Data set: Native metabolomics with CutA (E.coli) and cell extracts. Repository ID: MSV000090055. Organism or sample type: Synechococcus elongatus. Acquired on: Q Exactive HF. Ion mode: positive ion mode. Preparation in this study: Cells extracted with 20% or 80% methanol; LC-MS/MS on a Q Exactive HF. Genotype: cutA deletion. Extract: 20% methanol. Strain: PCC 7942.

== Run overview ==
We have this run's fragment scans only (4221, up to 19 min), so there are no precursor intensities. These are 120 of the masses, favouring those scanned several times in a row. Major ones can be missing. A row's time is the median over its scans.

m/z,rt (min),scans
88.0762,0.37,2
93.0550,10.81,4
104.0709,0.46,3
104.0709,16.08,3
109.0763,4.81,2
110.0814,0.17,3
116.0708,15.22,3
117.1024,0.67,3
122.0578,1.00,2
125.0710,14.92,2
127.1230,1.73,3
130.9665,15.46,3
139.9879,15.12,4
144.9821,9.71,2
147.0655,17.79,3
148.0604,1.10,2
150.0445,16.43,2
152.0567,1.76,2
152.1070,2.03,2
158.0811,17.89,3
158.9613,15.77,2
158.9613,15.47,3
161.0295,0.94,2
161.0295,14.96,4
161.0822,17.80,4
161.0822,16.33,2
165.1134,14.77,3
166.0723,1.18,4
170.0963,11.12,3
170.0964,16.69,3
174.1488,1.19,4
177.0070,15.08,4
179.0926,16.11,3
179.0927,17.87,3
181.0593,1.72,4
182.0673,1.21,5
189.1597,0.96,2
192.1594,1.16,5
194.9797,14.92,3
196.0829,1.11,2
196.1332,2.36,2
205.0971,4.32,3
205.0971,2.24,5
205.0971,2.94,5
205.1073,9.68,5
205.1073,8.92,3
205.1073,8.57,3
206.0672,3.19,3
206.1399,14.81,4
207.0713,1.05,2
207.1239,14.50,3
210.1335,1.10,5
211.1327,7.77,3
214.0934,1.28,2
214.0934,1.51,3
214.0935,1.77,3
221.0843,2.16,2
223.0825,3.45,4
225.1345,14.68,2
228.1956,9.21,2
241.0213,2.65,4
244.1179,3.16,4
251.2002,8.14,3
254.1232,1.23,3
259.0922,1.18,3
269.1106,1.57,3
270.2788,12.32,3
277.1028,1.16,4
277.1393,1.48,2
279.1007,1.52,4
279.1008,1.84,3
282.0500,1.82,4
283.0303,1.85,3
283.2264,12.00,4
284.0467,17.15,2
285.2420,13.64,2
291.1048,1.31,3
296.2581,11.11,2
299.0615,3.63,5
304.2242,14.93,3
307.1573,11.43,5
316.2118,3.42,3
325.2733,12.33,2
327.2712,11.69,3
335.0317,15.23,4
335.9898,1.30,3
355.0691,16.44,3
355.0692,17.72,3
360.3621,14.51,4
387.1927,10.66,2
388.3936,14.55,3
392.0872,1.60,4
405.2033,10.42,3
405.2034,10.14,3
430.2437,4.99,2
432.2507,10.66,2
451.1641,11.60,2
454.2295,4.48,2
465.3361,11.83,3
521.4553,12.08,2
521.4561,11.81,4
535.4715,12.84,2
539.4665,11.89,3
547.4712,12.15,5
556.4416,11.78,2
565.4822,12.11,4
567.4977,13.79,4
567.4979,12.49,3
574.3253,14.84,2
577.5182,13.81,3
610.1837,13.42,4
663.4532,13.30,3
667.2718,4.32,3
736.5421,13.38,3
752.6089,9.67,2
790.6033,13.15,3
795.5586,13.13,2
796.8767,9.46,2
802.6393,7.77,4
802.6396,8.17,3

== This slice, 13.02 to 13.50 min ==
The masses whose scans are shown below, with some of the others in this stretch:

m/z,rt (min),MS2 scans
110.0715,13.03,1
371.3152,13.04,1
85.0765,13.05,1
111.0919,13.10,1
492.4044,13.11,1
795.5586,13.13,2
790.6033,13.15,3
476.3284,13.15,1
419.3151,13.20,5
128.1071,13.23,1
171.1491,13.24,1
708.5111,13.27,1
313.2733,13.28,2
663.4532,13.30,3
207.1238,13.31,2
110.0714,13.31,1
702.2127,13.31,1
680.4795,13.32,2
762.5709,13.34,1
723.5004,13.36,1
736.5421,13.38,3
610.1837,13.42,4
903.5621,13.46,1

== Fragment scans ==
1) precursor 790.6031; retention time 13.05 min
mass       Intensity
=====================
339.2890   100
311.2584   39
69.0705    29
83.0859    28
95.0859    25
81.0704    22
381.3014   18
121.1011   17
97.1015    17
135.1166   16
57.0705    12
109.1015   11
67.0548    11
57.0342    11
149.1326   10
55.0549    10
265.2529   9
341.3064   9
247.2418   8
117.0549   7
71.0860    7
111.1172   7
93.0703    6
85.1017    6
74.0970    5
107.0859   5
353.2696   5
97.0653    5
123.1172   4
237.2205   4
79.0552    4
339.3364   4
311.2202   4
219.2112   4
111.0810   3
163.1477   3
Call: By mass alone: 149.1326 C11H17+, 135.1166 C10H15+, 121.1011 C9H13+, 117.0549 C5H9O3+, 111.1172 C8H15+, 109.1015 C8H13+, 107.0859 C8H11+, 97.1015 C7H13+, 95.0859 C7H11+, 93.0703 C7H9+, 85.1017 C6H13+, 83.0859 C6H11+, 81.0704 C6H9+, 74.0970 C4H12N+, 71.0860 C5H11+, 69.0705 C5H9+, 67.0548 C5H7+.

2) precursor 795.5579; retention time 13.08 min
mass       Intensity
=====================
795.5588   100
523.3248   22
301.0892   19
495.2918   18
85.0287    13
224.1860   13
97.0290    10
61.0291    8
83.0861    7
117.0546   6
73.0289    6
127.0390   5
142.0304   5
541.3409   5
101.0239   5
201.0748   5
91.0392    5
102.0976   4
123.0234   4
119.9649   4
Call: By mass alone: 127.0390 C6H7O3+, 117.0546 C5H9O3+, 101.0239 C4H5O3+, 97.0290 C5H5O2+, 91.0392 C3H7O3+, 85.0287 C4H5O2+, 83.0861 C6H11+, 73.0289 C3H5O2+.

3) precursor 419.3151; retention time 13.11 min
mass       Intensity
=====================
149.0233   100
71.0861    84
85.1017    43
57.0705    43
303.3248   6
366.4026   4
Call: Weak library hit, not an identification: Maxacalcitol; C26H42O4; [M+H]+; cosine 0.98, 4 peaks. Tentative formulas, best first: C26H43O4+, score 0.83. The first would be C26H42O4 as [M+H]+. Under C26H43O4+: fragment formulas: 149.0233 C8H5O3+, 85.1017 C6H13+, 71.0861 C5H11+, 57.0705 C4H9+.

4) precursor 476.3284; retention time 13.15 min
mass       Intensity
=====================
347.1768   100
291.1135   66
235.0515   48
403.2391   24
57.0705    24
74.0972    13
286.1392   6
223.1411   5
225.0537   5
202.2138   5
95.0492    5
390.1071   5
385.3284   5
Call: [M+NH4]+ of C28H43O3P; best candidate, uncertain: bis(2,4-ditert-butylphenyl) hydrogen phosphite, CC(C)(C)c1ccc(OP(O)Oc2ccc(C(C)(C)C)cc2C(C)(C)C)c(C(C)(C)C)c1. Class: Benzene and substituted derivatives.
Peak formulas, by exact mass:
  57.0705: C4H9+
  235.0515: C12H12O3P+
  347.1768: C20H28O3P+
  403.2391: C24H36O3P+ loss of C4H11N
Ranked candidates for C28H43O3P [M+NH4]+:
  bis(2,4-ditert-butylphenyl) hydrogen phosphite, CC(C)(C)c1ccc(OP(O)Oc2ccc(C(C)(C)C)cc2C(C)(C)C)c(C(C)(C)C)c1 55%
  none of these 45%

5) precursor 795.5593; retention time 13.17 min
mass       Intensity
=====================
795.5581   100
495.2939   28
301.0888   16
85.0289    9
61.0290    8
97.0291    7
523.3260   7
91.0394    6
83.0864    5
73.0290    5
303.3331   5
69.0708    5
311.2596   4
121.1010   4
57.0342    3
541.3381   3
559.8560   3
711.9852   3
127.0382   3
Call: By mass alone: 121.1010 C9H13+, 91.0394 C3H7O3+, 85.0289 C4H5O2+, 73.0290 C3H5O2+, 61.0290 C2H5O2+.

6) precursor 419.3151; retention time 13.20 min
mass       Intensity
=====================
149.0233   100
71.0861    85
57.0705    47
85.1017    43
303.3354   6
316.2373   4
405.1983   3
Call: By mass alone: 85.1017 C6H13+, 71.0861 C5H11+.

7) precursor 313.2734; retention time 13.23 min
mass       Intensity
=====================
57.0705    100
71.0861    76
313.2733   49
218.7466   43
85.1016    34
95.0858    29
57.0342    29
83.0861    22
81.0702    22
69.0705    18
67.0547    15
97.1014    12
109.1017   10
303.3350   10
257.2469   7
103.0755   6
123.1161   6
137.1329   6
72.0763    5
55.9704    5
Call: Probably MG 16:0, C19H38O4, as [M+H-H2O]+.
Peak formulas, by exact mass:
  57.0342: C3H5O+
  57.0705: C4H9+
  67.0547: C5H7+
  69.0705: C5H9+
  71.0861: C5H11+
  81.0702: C6H9+
  83.0861: C6H11+
  85.1016: C6H13+
  95.0858: C7H11+
  97.1014: C7H13+
  103.0755: C5H11O2+
  109.1017: C8H13+
  123.1161: C9H15+
  137.1329: C10H17+
  313.2733: C19H37O3+ (precursor)

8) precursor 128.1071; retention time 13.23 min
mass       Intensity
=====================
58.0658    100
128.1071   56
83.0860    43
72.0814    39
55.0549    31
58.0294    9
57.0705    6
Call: Likely formula C7H13NO ([M+H]+, ion C7H14NO+).
Peak formulas, by exact mass:
  55.0549: C4H7+ loss of C3H7NO
  57.0705: C4H9+ loss of C3H5NO
  58.0294: C2H4NO+ loss of C5H10
  58.0658: C3H8N+ loss of C4H6O
  72.0814: C4H10N+ loss of C3H4O
  83.0860: C6H11+ loss of CH3NO
  128.1071: C7H14NO+ (precursor)

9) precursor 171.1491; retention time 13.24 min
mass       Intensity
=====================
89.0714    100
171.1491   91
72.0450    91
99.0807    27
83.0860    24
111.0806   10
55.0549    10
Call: Likely formula C9H18N2O ([M+H]+, ion C9H19N2O+).
Peak formulas, by exact mass:
  55.0549: C4H7+
  72.0450: C3H6NO+ loss of C6H13N
  83.0860: C6H11+ loss of C3H8N2O
  89.0714: C3H9N2O+ loss of C6H10
  99.0807: C6H11O+ loss of C3H8N2
  111.0806: C7H11O+ loss of C2H8N2
  171.1491: C9H19N2O+ (precursor)
Ranked candidates for C9H18N2O [M+H]+:
  3-Cyclohexyl-1,1-dimethylurea, CN(C)C(=O)NC1CCCCC1 27%
  none of these 73%

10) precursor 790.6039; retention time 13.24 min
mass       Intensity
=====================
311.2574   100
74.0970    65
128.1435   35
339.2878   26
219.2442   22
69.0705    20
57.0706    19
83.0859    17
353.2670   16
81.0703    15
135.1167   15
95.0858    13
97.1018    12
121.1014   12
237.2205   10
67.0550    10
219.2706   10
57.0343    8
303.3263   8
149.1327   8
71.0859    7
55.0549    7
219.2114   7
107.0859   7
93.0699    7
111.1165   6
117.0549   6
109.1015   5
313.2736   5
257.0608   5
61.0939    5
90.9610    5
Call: By mass alone: 149.1327 C11H17+, 135.1167 C10H15+, 128.1435 C8H18N+, 121.1014 C9H13+, 117.0549 C5H9O3+, 111.1165 C8H15+, 109.1015 C8H13+, 107.0859 C8H11+, 97.1018 C7H13+, 95.0858 C7H11+, 93.0699 C7H9+, 83.0859 C6H11+, 81.0703 C6H9+, 74.0970 C4H12N+, 71.0859 C5H11+, 69.0705 C5H9+.

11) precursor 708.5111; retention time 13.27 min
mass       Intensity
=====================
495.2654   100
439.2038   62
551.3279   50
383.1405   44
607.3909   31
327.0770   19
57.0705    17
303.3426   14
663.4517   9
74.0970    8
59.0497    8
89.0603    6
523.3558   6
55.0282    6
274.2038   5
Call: By mass alone: 89.0603 C4H9O2+, 74.0970 C4H12N+, 59.0497 C3H7O+, 57.0705 C4H9+.

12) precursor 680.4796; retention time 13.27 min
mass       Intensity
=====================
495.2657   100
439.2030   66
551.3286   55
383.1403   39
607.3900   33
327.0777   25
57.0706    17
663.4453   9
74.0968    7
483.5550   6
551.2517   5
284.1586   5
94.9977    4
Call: [M+NH4]+ of C42H63O4P; best candidate, uncertain: Tris(2,4-di-tert-butylphenyl)phosphate, CC(C)(C)c1ccc(OP(=O)(Oc2ccc(C(C)(C)C)cc2C(C)(C)C)Oc2ccc(C(C)(C)C)cc2C(C)(C)C)c(C(C)(C)C)c1. Class: Organic phosphoric acids and derivatives.
Peak formulas, by exact mass:
  57.0706: C4H9+
  327.0777: C18H16O4P+
  383.1403: C22H24O4P+
  439.2030: C26H32O4P+
  495.2657: C30H40O4P+
  551.3286: C34H48O4P+
Ranked candidates for C42H63O4P [M+NH4]+:
  Tris(2,4-di-tert-butylphenyl)phosphate, CC(C)(C)c1ccc(OP(=O)(Oc2ccc(C(C)(C)C)cc2C(C)(C)C)Oc2ccc(C(C)(C)C)cc2C(C)(C)C)c(C(C)(C)C)c1 62%
  none of these 38%

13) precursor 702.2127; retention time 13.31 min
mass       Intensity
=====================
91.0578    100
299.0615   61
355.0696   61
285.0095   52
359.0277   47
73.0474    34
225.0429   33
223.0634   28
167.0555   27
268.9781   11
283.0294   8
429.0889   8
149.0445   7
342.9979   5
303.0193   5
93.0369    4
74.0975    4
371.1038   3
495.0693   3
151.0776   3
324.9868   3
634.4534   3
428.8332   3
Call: Likely siloxane background ion.

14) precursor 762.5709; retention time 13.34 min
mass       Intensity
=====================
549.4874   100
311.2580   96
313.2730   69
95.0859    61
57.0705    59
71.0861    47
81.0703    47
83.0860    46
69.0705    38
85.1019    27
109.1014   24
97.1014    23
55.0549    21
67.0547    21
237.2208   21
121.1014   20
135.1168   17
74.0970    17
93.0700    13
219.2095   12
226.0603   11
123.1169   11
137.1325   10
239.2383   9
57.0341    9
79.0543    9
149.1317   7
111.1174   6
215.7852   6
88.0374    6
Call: By mass alone: 137.1325 C10H17+, 135.1168 C10H15+, 123.1169 C9H15+, 121.1014 C9H13+, 111.1174 C8H15+, 109.1014 C8H13+, 97.1014 C7H13+, 95.0859 C7H11+, 93.0700 C7H9+, 83.0860 C6H11+, 81.0703 C6H9+, 79.0543 C6H7+, 74.0970 C4H12N+, 71.0861 C5H11+, 69.0705 C5H9+, 67.0547 C5H7+, 57.0705 C4H9+, 57.0341 C3H5O+.

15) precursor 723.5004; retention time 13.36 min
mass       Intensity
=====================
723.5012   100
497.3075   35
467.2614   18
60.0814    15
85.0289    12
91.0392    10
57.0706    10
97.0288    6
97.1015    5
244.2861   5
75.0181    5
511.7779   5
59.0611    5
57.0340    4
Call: Tentative formulas, best first: C36H71N2O12+, score 0.12. By mass alone: 97.1015 C7H13+, 97.0288 C5H5O2+, 91.0392 C3H7O3+, 85.0289 C4H5O2+, 60.0814 C3H10N+, 57.0340 C3H5O+. Commonly read as 85.0289 (the acylcarnitine marker), though other structures fit.

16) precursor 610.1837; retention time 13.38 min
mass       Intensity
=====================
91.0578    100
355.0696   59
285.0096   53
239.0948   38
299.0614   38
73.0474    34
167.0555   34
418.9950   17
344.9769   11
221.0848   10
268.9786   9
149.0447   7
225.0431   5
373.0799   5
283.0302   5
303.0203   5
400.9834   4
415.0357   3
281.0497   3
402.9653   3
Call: Likely siloxane background ion.

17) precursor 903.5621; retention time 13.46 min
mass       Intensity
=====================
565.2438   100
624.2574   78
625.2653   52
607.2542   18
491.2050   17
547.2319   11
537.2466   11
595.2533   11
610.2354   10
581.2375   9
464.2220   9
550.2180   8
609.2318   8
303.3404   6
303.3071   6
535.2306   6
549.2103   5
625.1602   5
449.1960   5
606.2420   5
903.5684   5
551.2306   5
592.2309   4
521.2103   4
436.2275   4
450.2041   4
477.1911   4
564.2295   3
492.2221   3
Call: Tentatively C=Cc1c(C)c2cc3nc(c4c5nc(cc6[nH]c(cc1[nH]2)c(C)c6CC)C(C)=C5C(=O)OC4(O)C(=O)OC)C(CCC(=O)OCC=C(C)CCCC(C)CCCC(C)CCCC(C)C)C3C or a related isomer (C55H74N4O7, [M+H]+). Class: Tetrapyrroles and derivatives. A better scan would help confirm this.
Peak formulas, by exact mass:
  449.1960: C27H29O6+
  464.2220: C31H30NO3+
  491.2050: C27H29N3O6+•
  537.2466: C29H35N3O7+•
  547.2319: C30H33N3O7+•
  551.2306: C32H31N4O5+
  565.2438: C33H33N4O5+
  607.2542: C35H35N4O6+
  624.2574: C35H36N4O7+•
  625.2653: C35H37N4O7+
  903.5684: C55H75N4O7+ (precursor)

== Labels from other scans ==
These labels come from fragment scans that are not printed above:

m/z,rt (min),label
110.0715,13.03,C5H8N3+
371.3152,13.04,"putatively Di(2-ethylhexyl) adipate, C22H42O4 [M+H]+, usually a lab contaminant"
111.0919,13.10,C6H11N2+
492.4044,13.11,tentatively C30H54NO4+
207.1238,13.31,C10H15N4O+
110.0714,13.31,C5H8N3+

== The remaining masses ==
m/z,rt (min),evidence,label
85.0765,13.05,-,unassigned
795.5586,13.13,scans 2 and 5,unassigned
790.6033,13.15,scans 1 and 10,unassigned
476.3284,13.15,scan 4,"tentatively bis(2,4-ditert-butylphenyl) hydrogen phosphite, C28H43O3P [M+NH4]+, usually a lab contaminant"
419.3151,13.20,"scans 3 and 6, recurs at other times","unassigned (perhaps background, or a peak's tail)"
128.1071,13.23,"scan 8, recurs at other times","probably C7H13NO [M+H]+ (perhaps background, or a peak's tail)"
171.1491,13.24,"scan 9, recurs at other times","probably C9H18N2O [M+H]+ (perhaps background, or a peak's tail)"
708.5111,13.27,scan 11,unassigned
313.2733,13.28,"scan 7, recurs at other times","likely MG 16:0, C19H38O4 [M+H-H2O]+ (perhaps background, or a peak's tail)"
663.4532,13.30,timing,"probably [M+H]+ of the molecule that gives 680.4795 (tentatively Tris(2,4-di-tert-butylphenyl)phosphate), usually a lab contaminant"
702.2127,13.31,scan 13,probably a siloxane background ion
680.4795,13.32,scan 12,"tentatively Tris(2,4-di-tert-butylphenyl)phosphate, C42H63O4P [M+NH4]+, usually a lab contaminant"
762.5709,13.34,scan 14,unassigned
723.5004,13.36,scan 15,unassigned
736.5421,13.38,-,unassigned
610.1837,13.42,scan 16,probably a siloxane background ion
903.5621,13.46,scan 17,"tentatively C=Cc1c(C)c2cc3nc(c4c5nc(cc6[nH]c(cc1[nH]2)c(C)c6CC)C(C)=C5C(=O)OC4(O)C(=O)OC)C(CCC(=O)OCC=C(C)CCCC(C)CCCC(C)CCCC(C)C)C3C or an isomer, C55H74N4O7 [M+H]+"

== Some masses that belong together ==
- At 13.32 min, 2 masses probably come from one molecule, tentatively Tris(2,4-di-tert-butylphenyl)phosphate (C42H63O4P), usually a lab contaminant: 680.4795 [M+NH4]+ and 663.4532 [M+H]+.